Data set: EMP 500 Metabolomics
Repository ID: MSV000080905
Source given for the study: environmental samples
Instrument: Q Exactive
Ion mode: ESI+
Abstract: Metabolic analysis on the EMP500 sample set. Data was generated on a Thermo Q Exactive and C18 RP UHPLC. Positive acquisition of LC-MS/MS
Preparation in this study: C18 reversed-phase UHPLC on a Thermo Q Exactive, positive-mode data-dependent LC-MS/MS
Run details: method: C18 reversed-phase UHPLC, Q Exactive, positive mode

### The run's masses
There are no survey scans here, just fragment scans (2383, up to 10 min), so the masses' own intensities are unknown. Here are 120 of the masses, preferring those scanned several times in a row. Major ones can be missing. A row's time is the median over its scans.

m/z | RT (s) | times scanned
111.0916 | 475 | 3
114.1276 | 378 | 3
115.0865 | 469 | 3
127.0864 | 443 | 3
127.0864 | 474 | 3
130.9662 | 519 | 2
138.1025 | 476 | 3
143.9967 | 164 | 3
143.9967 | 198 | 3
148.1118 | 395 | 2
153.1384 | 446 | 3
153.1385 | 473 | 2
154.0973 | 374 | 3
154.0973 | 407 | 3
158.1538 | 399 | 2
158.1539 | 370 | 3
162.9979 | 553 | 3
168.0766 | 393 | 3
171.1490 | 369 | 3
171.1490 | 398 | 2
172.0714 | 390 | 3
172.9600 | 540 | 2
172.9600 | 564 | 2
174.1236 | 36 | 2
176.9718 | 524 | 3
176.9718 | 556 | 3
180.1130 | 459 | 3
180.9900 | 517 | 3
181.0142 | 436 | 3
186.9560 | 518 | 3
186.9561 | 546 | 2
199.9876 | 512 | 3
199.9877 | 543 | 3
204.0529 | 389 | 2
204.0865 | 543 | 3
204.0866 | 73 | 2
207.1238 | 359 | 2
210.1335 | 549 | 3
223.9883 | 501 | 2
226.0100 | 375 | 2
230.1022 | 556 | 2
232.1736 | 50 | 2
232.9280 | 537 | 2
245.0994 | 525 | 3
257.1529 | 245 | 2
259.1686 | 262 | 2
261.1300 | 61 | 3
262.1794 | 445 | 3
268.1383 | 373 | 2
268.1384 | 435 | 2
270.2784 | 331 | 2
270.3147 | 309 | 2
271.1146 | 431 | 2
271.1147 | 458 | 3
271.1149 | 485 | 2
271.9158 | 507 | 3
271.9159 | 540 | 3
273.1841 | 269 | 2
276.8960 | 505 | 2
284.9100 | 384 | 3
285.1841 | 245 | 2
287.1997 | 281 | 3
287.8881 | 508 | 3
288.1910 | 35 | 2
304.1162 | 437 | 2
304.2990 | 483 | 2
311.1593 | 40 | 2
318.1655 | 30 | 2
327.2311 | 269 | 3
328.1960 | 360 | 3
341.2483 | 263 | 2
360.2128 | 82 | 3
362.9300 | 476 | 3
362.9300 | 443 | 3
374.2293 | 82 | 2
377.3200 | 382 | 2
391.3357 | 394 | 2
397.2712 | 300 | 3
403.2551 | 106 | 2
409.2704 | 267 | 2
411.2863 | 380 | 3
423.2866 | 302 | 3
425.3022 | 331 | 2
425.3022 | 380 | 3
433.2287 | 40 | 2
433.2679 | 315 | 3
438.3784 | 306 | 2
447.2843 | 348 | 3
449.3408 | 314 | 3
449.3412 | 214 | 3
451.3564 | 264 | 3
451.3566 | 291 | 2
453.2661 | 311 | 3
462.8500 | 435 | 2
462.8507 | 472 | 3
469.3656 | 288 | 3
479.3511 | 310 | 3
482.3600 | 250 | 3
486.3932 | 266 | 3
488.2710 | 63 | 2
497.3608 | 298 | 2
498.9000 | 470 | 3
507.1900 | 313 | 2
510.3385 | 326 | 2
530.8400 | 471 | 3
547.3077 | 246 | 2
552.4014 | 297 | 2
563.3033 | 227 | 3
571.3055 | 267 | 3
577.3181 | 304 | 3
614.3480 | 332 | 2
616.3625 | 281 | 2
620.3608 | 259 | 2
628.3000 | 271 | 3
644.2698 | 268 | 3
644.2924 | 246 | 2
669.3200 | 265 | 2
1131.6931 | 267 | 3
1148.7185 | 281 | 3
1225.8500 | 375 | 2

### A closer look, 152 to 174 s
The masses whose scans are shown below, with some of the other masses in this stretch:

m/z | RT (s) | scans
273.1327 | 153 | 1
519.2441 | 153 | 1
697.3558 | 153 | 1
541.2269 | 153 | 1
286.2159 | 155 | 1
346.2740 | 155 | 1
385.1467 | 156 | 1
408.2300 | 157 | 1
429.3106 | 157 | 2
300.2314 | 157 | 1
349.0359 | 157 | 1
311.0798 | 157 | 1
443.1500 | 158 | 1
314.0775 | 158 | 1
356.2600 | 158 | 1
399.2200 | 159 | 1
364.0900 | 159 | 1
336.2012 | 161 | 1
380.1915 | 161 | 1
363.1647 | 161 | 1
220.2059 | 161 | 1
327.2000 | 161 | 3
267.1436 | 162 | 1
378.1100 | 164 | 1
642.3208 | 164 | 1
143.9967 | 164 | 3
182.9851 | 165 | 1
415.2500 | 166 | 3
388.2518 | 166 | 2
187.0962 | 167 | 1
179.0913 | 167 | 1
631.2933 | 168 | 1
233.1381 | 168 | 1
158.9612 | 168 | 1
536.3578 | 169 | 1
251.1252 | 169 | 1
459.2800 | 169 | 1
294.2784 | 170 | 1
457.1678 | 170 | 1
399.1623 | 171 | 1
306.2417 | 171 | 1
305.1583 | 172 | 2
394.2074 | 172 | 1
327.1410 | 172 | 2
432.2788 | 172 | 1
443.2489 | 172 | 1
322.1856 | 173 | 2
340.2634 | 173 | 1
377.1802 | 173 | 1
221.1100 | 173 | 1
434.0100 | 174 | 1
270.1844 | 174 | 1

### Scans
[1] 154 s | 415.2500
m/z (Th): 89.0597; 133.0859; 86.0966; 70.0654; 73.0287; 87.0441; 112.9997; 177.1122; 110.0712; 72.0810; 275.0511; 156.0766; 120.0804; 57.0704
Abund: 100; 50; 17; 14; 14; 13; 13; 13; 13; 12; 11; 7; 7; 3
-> By mass alone: 156.0766 C6H10N3O2+, 133.0859 C6H13O3+, 120.0804 C8H10N+, 110.0712 C5H8N3+, 89.0597 C4H9O2+, 87.0441 C4H7O2+, 86.0966 C5H12N+, 73.0287 C3H5O2+, 72.0810 C4H10N+, 70.0654 C4H8N+. Commonly read as 133.0859 (polyethylene glycol unit), 89.0597 (polyethylene glycol unit), 86.0966 (leucine or isoleucine immonium), though other structures fit.

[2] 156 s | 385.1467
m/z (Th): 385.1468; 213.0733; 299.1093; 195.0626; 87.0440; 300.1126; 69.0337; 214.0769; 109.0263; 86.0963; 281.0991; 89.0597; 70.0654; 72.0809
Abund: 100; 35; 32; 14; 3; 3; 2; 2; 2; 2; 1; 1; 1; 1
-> Likely CC(O)CC(=O)OC(C)CC(=O)OC(C)CC(=O)OC(C)CC(=O)O (C16H26O9, [M+Na]+). Confidence 0.76. Class: Carboxylic acids and derivatives.
Candidates for C16H26O9 [M+Na]+, with the chance of each:
  0.76 CC(O)CC(=O)OC(C)CC(=O)OC(C)CC(=O)OC(C)CC(=O)O
  0.24 something else
Peak formulas, by exact mass:
  385.1468 precursor
  299.1093 C12H20NaO7+
  213.0733 C8H14NaO5+
  195.0626 C8H12NaO4+
  109.0263 C4H6NaO2+
  87.0440 C4H7O2+
  69.0337 C4H5O+

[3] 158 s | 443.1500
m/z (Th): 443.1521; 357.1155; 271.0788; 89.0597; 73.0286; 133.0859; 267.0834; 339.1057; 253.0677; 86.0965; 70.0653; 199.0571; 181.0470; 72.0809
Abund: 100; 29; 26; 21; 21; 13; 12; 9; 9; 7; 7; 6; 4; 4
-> By mass alone: 89.0597 C4H9O2+, 86.0965 C5H12N+, 73.0286 C3H5O2+, 72.0809 C4H10N+, 70.0653 C4H8N+. Commonly read as 89.0597 (polyethylene glycol unit), 86.0965 (leucine or isoleucine immonium), 70.0653 (proline immonium), though other structures fit.

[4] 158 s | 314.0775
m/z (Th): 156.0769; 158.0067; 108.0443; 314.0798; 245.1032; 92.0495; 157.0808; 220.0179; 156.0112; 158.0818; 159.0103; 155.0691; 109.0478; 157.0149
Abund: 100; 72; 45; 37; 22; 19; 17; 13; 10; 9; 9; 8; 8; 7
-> By mass alone: 158.0818 C7H12NO3+, 92.0495 C6H6N+.

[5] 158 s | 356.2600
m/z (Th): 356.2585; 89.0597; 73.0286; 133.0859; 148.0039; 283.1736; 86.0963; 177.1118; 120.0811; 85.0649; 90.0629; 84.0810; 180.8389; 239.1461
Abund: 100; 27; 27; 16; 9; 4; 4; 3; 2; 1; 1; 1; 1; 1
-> By mass alone: 120.0811 C8H10N+, 89.0597 C4H9O2+, 86.0963 C5H12N+, 73.0286 C3H5O2+. Commonly read as 89.0597 (polyethylene glycol unit), though other structures fit.

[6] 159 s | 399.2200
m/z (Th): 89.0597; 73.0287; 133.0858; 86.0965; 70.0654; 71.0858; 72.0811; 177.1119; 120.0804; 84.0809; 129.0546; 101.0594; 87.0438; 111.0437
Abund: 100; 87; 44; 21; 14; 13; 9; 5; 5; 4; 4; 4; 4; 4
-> By mass alone: 120.0804 C8H10N+, 89.0597 C4H9O2+, 86.0965 C5H12N+, 73.0287 C3H5O2+, 72.0811 C4H10N+, 71.0858 C5H11+, 70.0654 C4H8N+. Commonly read as 89.0597 (polyethylene glycol unit), 86.0965 (leucine or isoleucine immonium), though other structures fit.

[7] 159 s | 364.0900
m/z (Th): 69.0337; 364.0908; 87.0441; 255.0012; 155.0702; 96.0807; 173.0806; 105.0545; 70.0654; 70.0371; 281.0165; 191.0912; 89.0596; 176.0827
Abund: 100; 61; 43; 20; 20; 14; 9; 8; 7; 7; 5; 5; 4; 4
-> Formula candidates: C12H19N3O8P+ 0.49. By mass alone: 105.0545 C4H9O3+, 96.0807 C6H10N+, 87.0441 C4H7O2+, 70.0654 C4H8N+, 69.0337 C4H5O+.

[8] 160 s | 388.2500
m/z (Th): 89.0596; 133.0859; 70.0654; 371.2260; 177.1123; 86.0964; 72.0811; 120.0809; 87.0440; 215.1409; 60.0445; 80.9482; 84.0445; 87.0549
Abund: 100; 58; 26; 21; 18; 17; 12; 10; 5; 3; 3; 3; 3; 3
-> Formula candidates: C20H38NO4S+ 0.68. Assuming C20H38NO4S+: assigned ions: 371.2260 C20H35O4S+, 87.0440 C4H7O2+.

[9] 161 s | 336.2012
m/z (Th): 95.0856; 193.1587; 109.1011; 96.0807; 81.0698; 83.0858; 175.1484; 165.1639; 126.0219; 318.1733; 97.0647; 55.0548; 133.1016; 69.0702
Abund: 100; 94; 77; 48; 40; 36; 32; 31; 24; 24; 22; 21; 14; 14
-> Ion formula probably C15H30NO7+. Another ion of the same compound would help confirm this. Confidence 0.86.
Peak formulas, by exact mass:
  193.1587 C13H21O+
  175.1484 C13H19+
  165.1639 C12H21+
  133.1016 C10H13+
  109.1011 C8H13+
  97.0647 C6H9O+
  96.0807 C6H10N+
  95.0856 C7H11+
  83.0858 C6H11+
  81.0698 C6H9+
  69.0702 C5H9+
  55.0548 C4H7+

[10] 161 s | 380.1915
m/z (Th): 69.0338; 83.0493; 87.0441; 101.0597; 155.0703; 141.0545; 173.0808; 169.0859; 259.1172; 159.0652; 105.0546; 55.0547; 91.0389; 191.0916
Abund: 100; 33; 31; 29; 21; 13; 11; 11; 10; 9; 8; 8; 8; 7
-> Elutes with scan 2, and the two masses fit one molecule, C16H26O9, as [M+Na]+ there and [M+NH4]+ here. So this ion is probably C16H30NO9+.
Candidates for C16H26O9 [M+NH4]+, with the chance of each:
  0.42 CC(O)CC(=O)OC(C)CC(=O)OC(C)CC(=O)OC(C)CC(=O)O
  0.58 something else
Peak formulas, by exact mass:
  259.1172 C12H19O6+
  191.0916 C8H15O5+
  173.0808 C8H13O4+
  169.0859 C9H13O3+
  159.0652 C7H11O4+
  155.0703 C8H11O3+
  141.0545 C7H9O3+
  105.0546 C4H9O3+
  101.0597 C5H9O2+
  91.0389 C3H7O3+
  87.0441 C4H7O2+
  83.0493 C5H7O+
  69.0338 C4H5O+
  55.0547 C4H7+

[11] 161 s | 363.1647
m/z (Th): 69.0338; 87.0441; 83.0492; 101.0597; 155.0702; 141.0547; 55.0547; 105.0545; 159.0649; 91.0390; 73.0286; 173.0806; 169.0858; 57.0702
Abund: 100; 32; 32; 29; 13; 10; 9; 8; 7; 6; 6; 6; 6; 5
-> Appears at about the same time as scan 2, and the two masses fit one molecule, C16H26O9, as [M+Na]+ there and [M+H]+ here. Tentatively CC(O)CC(=O)OC(C)CC(=O)OC(C)CC(=O)OC(C)CC(=O)O (C16H26O9, [M+H]+). A better scan would help confirm this. Confidence 0.56.
Candidates for C16H26O9 [M+H]+, with the chance of each:
  0.56 CC(O)CC(=O)OC(C)CC(=O)OC(C)CC(=O)OC(C)CC(=O)O
  0.44 something else
Peak formulas, by exact mass:
  173.0806 C8H13O4+
  169.0858 C9H13O3+
  159.0649 C7H11O4+
  155.0702 C8H11O3+
  141.0547 C7H9O3+
  105.0545 C4H9O3+
  101.0597 C5H9O2+
  91.0390 C3H7O3+
  87.0441 C4H7O2+
  83.0492 C5H7O+
  73.0286 C3H5O2+
  69.0338 C4H5O+
  57.0702 C4H9+
  55.0547 C4H7+

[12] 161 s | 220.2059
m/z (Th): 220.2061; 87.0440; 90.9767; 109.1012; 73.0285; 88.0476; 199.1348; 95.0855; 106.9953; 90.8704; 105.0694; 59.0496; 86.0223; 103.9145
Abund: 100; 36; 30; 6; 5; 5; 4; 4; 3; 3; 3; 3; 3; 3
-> Ion formula probably C15H26N+. A better scan would help confirm this.

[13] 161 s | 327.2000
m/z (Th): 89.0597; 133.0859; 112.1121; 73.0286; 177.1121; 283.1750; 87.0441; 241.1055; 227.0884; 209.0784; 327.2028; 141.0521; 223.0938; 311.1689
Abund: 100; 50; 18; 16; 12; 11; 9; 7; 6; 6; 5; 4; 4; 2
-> Likely heptaethylene glycol, OCCOCCOCCOCCOCCOCCOCCO (C14H30O8, [M+H]+). Confidence 0.72. Class: Organooxygen compounds.
Candidates for C14H30O8 [M+H]+, with the chance of each:
  0.72 heptaethylene glycol, OCCOCCOCCOCCOCCOCCOCCO
  0.28 something else
Peak formulas, by exact mass:
  327.2028 precursor
  283.1750 C12H27O7+
  177.1121 C8H17O4+
  133.0859 C6H13O3+
  89.0597 C4H9O2+
  87.0441 C4H7O2+
  73.0286 C3H5O2+

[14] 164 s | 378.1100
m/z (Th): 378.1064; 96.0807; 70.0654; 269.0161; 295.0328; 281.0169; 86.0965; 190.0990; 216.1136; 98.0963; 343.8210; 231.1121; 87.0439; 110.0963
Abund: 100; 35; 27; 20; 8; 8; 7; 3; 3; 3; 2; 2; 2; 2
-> By mass alone: 98.0963 C6H12N+, 96.0807 C6H10N+, 87.0439 C4H7O2+, 86.0965 C5H12N+, 70.0654 C4H8N+. Commonly read as 86.0965 (leucine or isoleucine immonium), 70.0654 (proline immonium), though other structures fit.

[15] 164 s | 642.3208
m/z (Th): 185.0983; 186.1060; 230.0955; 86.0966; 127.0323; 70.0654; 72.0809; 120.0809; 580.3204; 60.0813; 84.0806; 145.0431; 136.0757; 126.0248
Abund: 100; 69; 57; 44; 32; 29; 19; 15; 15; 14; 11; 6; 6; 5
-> By mass alone: 136.0757 C8H10NO+, 120.0809 C8H10N+, 86.0966 C5H12N+, 84.0806 C5H10N+, 72.0809 C4H10N+, 70.0654 C4H8N+, 60.0813 C3H10N+. Commonly read as 120.0809 (phenylalanine immonium), 86.0966 (leucine or isoleucine immonium), 70.0654 (proline immonium), though other structures fit.

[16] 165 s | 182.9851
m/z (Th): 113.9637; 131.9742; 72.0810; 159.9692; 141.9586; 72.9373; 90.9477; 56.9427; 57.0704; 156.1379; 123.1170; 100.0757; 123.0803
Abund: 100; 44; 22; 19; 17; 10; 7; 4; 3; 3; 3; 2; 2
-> Likely inorganic or metal-containing ion. Confidence 0.80.

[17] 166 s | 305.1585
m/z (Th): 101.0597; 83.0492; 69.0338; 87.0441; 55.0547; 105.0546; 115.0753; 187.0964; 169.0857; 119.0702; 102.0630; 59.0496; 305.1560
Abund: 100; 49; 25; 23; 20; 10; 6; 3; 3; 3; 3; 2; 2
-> C14H25O7+; most likely C14H24O7 as [M+H]+. No structure assigned. Confidence 0.81.
Peak formulas, by exact mass:
  305.1560 precursor
  115.0753 C6H11O2+
  105.0546 C4H9O3+
  101.0597 C5H9O2+
  87.0441 C4H7O2+
  83.0492 C5H7O+
  69.0338 C4H5O+
  55.0547 C4H7+

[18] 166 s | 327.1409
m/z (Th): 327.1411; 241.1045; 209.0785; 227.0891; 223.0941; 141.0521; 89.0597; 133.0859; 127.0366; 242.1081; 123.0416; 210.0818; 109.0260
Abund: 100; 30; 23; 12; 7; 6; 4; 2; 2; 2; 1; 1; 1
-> C14H24NaO7+; most likely C14H24O7 as [M+Na]+. No structure assigned. Confidence 0.97.
Peak formulas, by exact mass:
  327.1411 precursor
  241.1045 C10H18NaO5+
  227.0891 C9H16NaO5+
  223.0941 C10H16NaO4+
  209.0785 C9H14NaO4+
  141.0521 C5H10NaO3+
  133.0859 C6H13O3+
  127.0366 C4H8NaO3+
  123.0416 C5H8NaO2+
  89.0597 C4H9O2+

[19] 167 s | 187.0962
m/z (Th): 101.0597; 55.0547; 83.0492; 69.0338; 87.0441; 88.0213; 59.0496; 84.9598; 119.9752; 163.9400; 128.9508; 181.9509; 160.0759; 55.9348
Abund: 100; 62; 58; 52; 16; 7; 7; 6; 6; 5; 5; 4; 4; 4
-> Composition C9H15O4+; not identified further. Confidence 1.00.
Peak formulas, by exact mass:
  101.0597 C5H9O2+
  87.0441 C4H7O2+
  83.0492 C5H7O+
  69.0338 C4H5O+
  59.0496 C3H7O+
  55.0547 C4H7+

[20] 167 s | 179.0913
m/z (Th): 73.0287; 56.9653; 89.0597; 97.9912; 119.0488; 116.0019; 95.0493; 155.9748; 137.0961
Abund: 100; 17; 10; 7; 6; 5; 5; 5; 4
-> Ion formula probably C7H15O5+. Confidence 0.63.
Candidates for C7H14O5 [M+H]+, with the chance of each:
  0.40 2-[2-(2-hydroxyethoxy)ethoxy]ethyl formate, O=COCCOCCOCCO
  0.60 something else
Peak formulas, by exact mass:
  95.0493 C6H7O+
  89.0597 C4H9O2+
  73.0287 C3H5O2+

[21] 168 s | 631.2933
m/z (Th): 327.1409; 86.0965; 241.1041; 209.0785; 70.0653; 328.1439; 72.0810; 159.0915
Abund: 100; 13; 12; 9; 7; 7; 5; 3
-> Comes out with scan 18, and together they fit one molecule, C14H24O7, as [M+Na]+ there and [2M+Na]+ here. Going by this scan only: By mass alone: 86.0965 C5H12N+, 72.0810 C4H10N+, 70.0653 C4H8N+.

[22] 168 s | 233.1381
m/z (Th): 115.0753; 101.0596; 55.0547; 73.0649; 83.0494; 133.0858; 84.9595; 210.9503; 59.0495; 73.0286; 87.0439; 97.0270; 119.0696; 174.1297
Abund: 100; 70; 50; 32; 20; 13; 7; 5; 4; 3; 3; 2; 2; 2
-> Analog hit: Ethylene glycol diglycidyl ether | C(COCC1CO1)OCC1CO1 | [M+H]+ | delta +58.0419 | +C3H6O. Likely C11H20O5, observed as [M+H]+. Treat the relationship as a lead only.
Peak formulas, by exact mass:
  133.0858 C6H13O3+
  119.0696 C5H11O3+
  115.0753 C6H11O2+
  101.0596 C5H9O2+
  87.0439 C4H7O2+
  83.0494 C5H7O+
  73.0649 C4H9O+
  73.0286 C3H5O2+
  59.0495 C3H7O+
  55.0547 C4H7+

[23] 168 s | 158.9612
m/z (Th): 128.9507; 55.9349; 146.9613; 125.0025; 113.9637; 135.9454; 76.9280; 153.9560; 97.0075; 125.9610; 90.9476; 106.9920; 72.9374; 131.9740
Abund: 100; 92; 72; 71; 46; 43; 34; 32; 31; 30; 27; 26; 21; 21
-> Likely inorganic or metal-containing ion. Confidence 0.80.

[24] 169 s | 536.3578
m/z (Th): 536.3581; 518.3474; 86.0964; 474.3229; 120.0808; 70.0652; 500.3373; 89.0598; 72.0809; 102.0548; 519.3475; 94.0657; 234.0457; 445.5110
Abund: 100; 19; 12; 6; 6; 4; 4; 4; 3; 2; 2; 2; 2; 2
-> Ion formula probably C30H50NO7+. Confidence 0.62.
Peak formulas, by exact mass:
  536.3581 precursor
  518.3474 C30H48NO6+
  500.3373 C30H46NO5+
  474.3229 C28H44NO5+
  120.0808 C8H10N+
  102.0548 C4H8NO2+
  94.0657 C6H8N+
  86.0964 C5H12N+
  72.0809 C4H10N+
  70.0652 C4H8N+

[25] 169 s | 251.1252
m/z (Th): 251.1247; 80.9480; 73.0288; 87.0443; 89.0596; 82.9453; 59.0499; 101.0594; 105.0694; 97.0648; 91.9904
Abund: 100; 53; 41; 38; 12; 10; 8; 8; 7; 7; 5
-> C12H20NaO4+; most likely C12H20O4 as [M+Na]+. No structure assigned. A better scan would help confirm this. Confidence 0.85.
Peak formulas, by exact mass:
  251.1247 precursor
  105.0694 C8H9+
  101.0594 C5H9O2+
  97.0648 C6H9O+
  89.0596 C4H9O2+
  87.0443 C4H7O2+
  73.0288 C3H5O2+
  59.0499 C3H7O+

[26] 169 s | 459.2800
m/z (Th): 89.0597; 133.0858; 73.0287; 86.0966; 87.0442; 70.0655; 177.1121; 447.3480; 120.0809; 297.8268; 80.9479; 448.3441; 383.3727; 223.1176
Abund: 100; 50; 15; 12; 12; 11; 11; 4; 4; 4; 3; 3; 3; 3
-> Formula candidates: C21H39N4O7+ 0.10. By mass alone: 89.0597 C4H9O2+, 87.0442 C4H7O2+, 86.0966 C5H12N+, 73.0287 C3H5O2+, 70.0655 C4H8N+. Commonly read as 89.0597 (polyethylene glycol unit), though other structures fit.

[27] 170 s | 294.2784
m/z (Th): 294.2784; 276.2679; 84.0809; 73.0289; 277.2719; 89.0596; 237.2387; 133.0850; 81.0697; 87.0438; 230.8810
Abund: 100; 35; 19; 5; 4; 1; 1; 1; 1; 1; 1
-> C19H36NO+; most likely C19H35NO as [M+H]+. No structure assigned. Confidence 0.89.
Candidates for C19H35NO [M+H]+, with the chance of each:
  0.13 1,1-dicyclohexyl-3-pyrrolidin-1-ylpropan-1-ol, OC(CCN1CCCC1)(C1CCCCC1)C1CCCCC1
  0.05 CCC(O)C(C)CCC(C)C=C1CC(C)C2CCCN2C1
  0.05 CCCCC(C=C1CN2CCCC2C(C)(O)C1)CCCC
  0.03 CCCC(C)CCC(C)C=C1CN2CCCC2C(C)(O)C1 (in silico)
  0.74 something else
Peak formulas, by exact mass:
  294.2784 precursor
  276.2679 C19H34N+
  84.0809 C5H10N+

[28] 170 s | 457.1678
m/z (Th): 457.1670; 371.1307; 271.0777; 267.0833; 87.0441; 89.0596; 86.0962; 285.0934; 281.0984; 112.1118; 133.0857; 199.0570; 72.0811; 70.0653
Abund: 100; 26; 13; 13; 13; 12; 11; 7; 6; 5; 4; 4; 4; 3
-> By mass alone: 112.1118 C7H14N+, 89.0596 C4H9O2+, 87.0441 C4H7O2+, 86.0962 C5H12N+, 72.0811 C4H10N+, 70.0653 C4H8N+. Commonly read as 89.0596 (polyethylene glycol unit), 86.0962 (leucine or isoleucine immonium), though other structures fit.

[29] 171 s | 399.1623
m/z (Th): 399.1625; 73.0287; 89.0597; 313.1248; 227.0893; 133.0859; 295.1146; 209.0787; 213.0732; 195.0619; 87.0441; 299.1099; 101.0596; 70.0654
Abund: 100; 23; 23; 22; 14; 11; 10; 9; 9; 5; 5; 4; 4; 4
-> By mass alone: 133.0859 C6H13O3+, 89.0597 C4H9O2+, 87.0441 C4H7O2+, 73.0287 C3H5O2+, 70.0654 C4H8N+. Commonly read as 133.0859 (polyethylene glycol unit), 89.0597 (polyethylene glycol unit), 70.0654 (proline immonium), though other structures fit.

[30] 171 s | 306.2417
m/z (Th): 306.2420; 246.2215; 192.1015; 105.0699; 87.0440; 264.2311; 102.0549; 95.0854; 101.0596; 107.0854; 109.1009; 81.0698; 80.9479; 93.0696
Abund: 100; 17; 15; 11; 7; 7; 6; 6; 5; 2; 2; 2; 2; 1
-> Ion formula probably C19H32NO2+. Confidence 0.81.
Peak formulas, by exact mass:
  306.2420 precursor
  264.2311 C17H30NO+
  246.2215 C17H28N+
  192.1015 C11H14NO2+
  109.1009 C8H13+
  107.0854 C8H11+
  105.0699 C8H9+
  102.0549 C4H8NO2+
  101.0596 C5H9O2+
  95.0854 C7H11+
  93.0696 C7H9+
  87.0440 C4H7O2+
  81.0698 C6H9+

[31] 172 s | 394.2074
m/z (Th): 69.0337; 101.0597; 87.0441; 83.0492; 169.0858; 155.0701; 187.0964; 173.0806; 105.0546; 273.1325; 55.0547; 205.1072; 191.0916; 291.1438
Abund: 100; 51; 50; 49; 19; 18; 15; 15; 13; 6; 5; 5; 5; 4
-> C17H32NO9+; most likely C17H28O9 as [M+NH4]+. No structure assigned. Confidence 0.99. Class: Carboxylic acids and derivatives.
Peak formulas, by exact mass:
  291.1438 C13H23O7+
  273.1325 C13H21O6+
  205.1072 C9H17O5+
  191.0916 C8H15O5+
  187.0964 C9H15O4+
  173.0806 C8H13O4+
  169.0858 C9H13O3+
  155.0701 C8H11O3+
  105.0546 C4H9O3+
  101.0597 C5H9O2+
  87.0441 C4H7O2+
  83.0492 C5H7O+
  69.0337 C4H5O+
  55.0547 C4H7+

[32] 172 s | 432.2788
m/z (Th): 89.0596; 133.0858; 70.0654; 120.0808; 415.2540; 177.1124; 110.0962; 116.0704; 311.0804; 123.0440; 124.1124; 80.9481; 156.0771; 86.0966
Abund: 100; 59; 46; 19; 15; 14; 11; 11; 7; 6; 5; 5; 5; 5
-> Composition C18H42NO10+; not identified further. Confidence 1.00. Class: Organooxygen compounds.
Peak formulas, by exact mass:
  415.2540 C18H39O10+
  177.1124 C8H17O4+
  133.0858 C6H13O3+
  123.0440 C7H7O2+
  89.0596 C4H9O2+

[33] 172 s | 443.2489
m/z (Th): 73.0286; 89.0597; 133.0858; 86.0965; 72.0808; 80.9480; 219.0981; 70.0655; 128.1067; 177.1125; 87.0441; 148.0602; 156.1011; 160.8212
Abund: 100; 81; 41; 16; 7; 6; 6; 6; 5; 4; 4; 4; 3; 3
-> Formula candidates: C20H35N4O7+ 0.19. By mass alone: 89.0597 C4H9O2+, 86.0965 C5H12N+, 73.0286 C3H5O2+, 72.0808 C4H10N+, 70.0655 C4H8N+. Commonly read as 89.0597 (polyethylene glycol unit), 86.0965 (leucine or isoleucine immonium), though other structures fit.

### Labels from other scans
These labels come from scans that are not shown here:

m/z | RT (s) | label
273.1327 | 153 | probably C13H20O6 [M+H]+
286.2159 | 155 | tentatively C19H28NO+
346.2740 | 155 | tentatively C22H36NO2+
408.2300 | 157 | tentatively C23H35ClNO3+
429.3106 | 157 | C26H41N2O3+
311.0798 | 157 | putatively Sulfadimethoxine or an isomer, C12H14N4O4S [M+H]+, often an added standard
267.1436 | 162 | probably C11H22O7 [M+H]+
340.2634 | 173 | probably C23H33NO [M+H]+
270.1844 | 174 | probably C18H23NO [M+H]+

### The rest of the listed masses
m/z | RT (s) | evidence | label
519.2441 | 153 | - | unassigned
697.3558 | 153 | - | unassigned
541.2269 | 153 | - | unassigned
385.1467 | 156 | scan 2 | likely CC(O)CC(=O)OC(C)CC(=O)OC(C)CC(=O)OC(C)CC(=O)O, C16H26O9 [M+Na]+
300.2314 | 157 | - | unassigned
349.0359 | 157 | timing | probably [M+K]+ of the molecule that gives 311.0798 (putatively Sulfadimethoxine or an isomer), often an added standard
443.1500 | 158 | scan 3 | unassigned
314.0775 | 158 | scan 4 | unassigned
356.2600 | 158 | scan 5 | unassigned
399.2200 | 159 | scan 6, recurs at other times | unassigned (perhaps background, or a peak's tail)
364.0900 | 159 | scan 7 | unassigned
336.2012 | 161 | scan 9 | tentatively C15H30NO7+
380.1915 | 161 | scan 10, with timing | probably [M+NH4]+ of the molecule that gives 385.1467 (C16H26O9)
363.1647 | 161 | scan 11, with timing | probably [M+H]+ of the molecule that gives 385.1467 (C16H26O9)
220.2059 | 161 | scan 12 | tentatively C15H26N+
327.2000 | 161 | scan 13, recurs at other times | likely heptaethylene glycol, C14H30O8 [M+H]+, usually a lab contaminant (perhaps background, or a peak's tail)
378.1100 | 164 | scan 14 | unassigned
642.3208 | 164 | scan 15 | unassigned
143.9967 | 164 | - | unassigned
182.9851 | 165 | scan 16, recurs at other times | probably an inorganic or metal-containing ion (perhaps background, or a peak's tail)
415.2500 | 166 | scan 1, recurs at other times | unassigned (perhaps background, or a peak's tail)
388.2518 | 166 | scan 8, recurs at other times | unassigned (perhaps background, or a peak's tail)
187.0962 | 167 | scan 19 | C9H15O4+
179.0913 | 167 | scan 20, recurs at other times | tentatively C7H15O5+ (perhaps background, or a peak's tail)
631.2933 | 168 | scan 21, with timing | probably [2M+Na]+ of the molecule that gives 327.1410 (C14H24O7)
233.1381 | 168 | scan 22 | probably C11H20O5 [M+H]+
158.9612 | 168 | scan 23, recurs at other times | probably an inorganic or metal-containing ion (perhaps background, or a peak's tail)
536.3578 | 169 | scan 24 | tentatively C30H50NO7+
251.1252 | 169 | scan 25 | probably C12H20O4 [M+Na]+
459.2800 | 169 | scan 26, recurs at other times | unassigned (perhaps background, or a peak's tail)
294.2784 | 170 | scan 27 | probably C19H35NO [M+H]+
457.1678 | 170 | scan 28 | unassigned
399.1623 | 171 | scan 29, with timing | probably [M+Na]+ of the molecule that gives 394.2074 (C17H28O9)
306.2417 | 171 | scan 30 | tentatively C19H32NO2+
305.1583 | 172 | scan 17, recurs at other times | probably C14H24O7 [M+H]+ (perhaps background, or a peak's tail)
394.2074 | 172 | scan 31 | probably C17H28O9 [M+NH4]+
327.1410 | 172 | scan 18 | probably C14H24O7 [M+Na]+
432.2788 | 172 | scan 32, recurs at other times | C18H42NO10+ (perhaps background, or a peak's tail)
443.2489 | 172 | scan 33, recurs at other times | unassigned (perhaps background, or a peak's tail)
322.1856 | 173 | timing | probably [M+NH4]+ of the molecule that gives 327.1410 (C14H24O7)
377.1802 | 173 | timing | probably [M+H]+ of the molecule that gives 394.2074 (C17H28O9)
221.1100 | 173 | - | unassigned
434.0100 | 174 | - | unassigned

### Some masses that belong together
- At 156 s, 3 masses probably come from one molecule, likely CC(O)CC(=O)OC(C)CC(=O)OC(C)CC(=O)OC(C)CC(=O)O (C16H26O9): 385.1467 [M+Na]+, 363.1647 [M+H]+ and 380.1915 [M+NH4]+.
- At 157 s, 2 masses probably come from one molecule, putatively Sulfadimethoxine or an isomer (C12H14N4O4S), often an added standard: 311.0798 [M+H]+ and 349.0359 [M+K]+.
- At 172 s, 3 masses probably come from one molecule, C17H28O9: 394.2074 [M+NH4]+, 377.1802 [M+H]+ and 399.1623 [M+Na]+.
- At 172 s, 3 masses probably come from one molecule, C14H24O7: 327.1410 [M+Na]+, 322.1856 [M+NH4]+ and 631.2933 [2M+Na]+.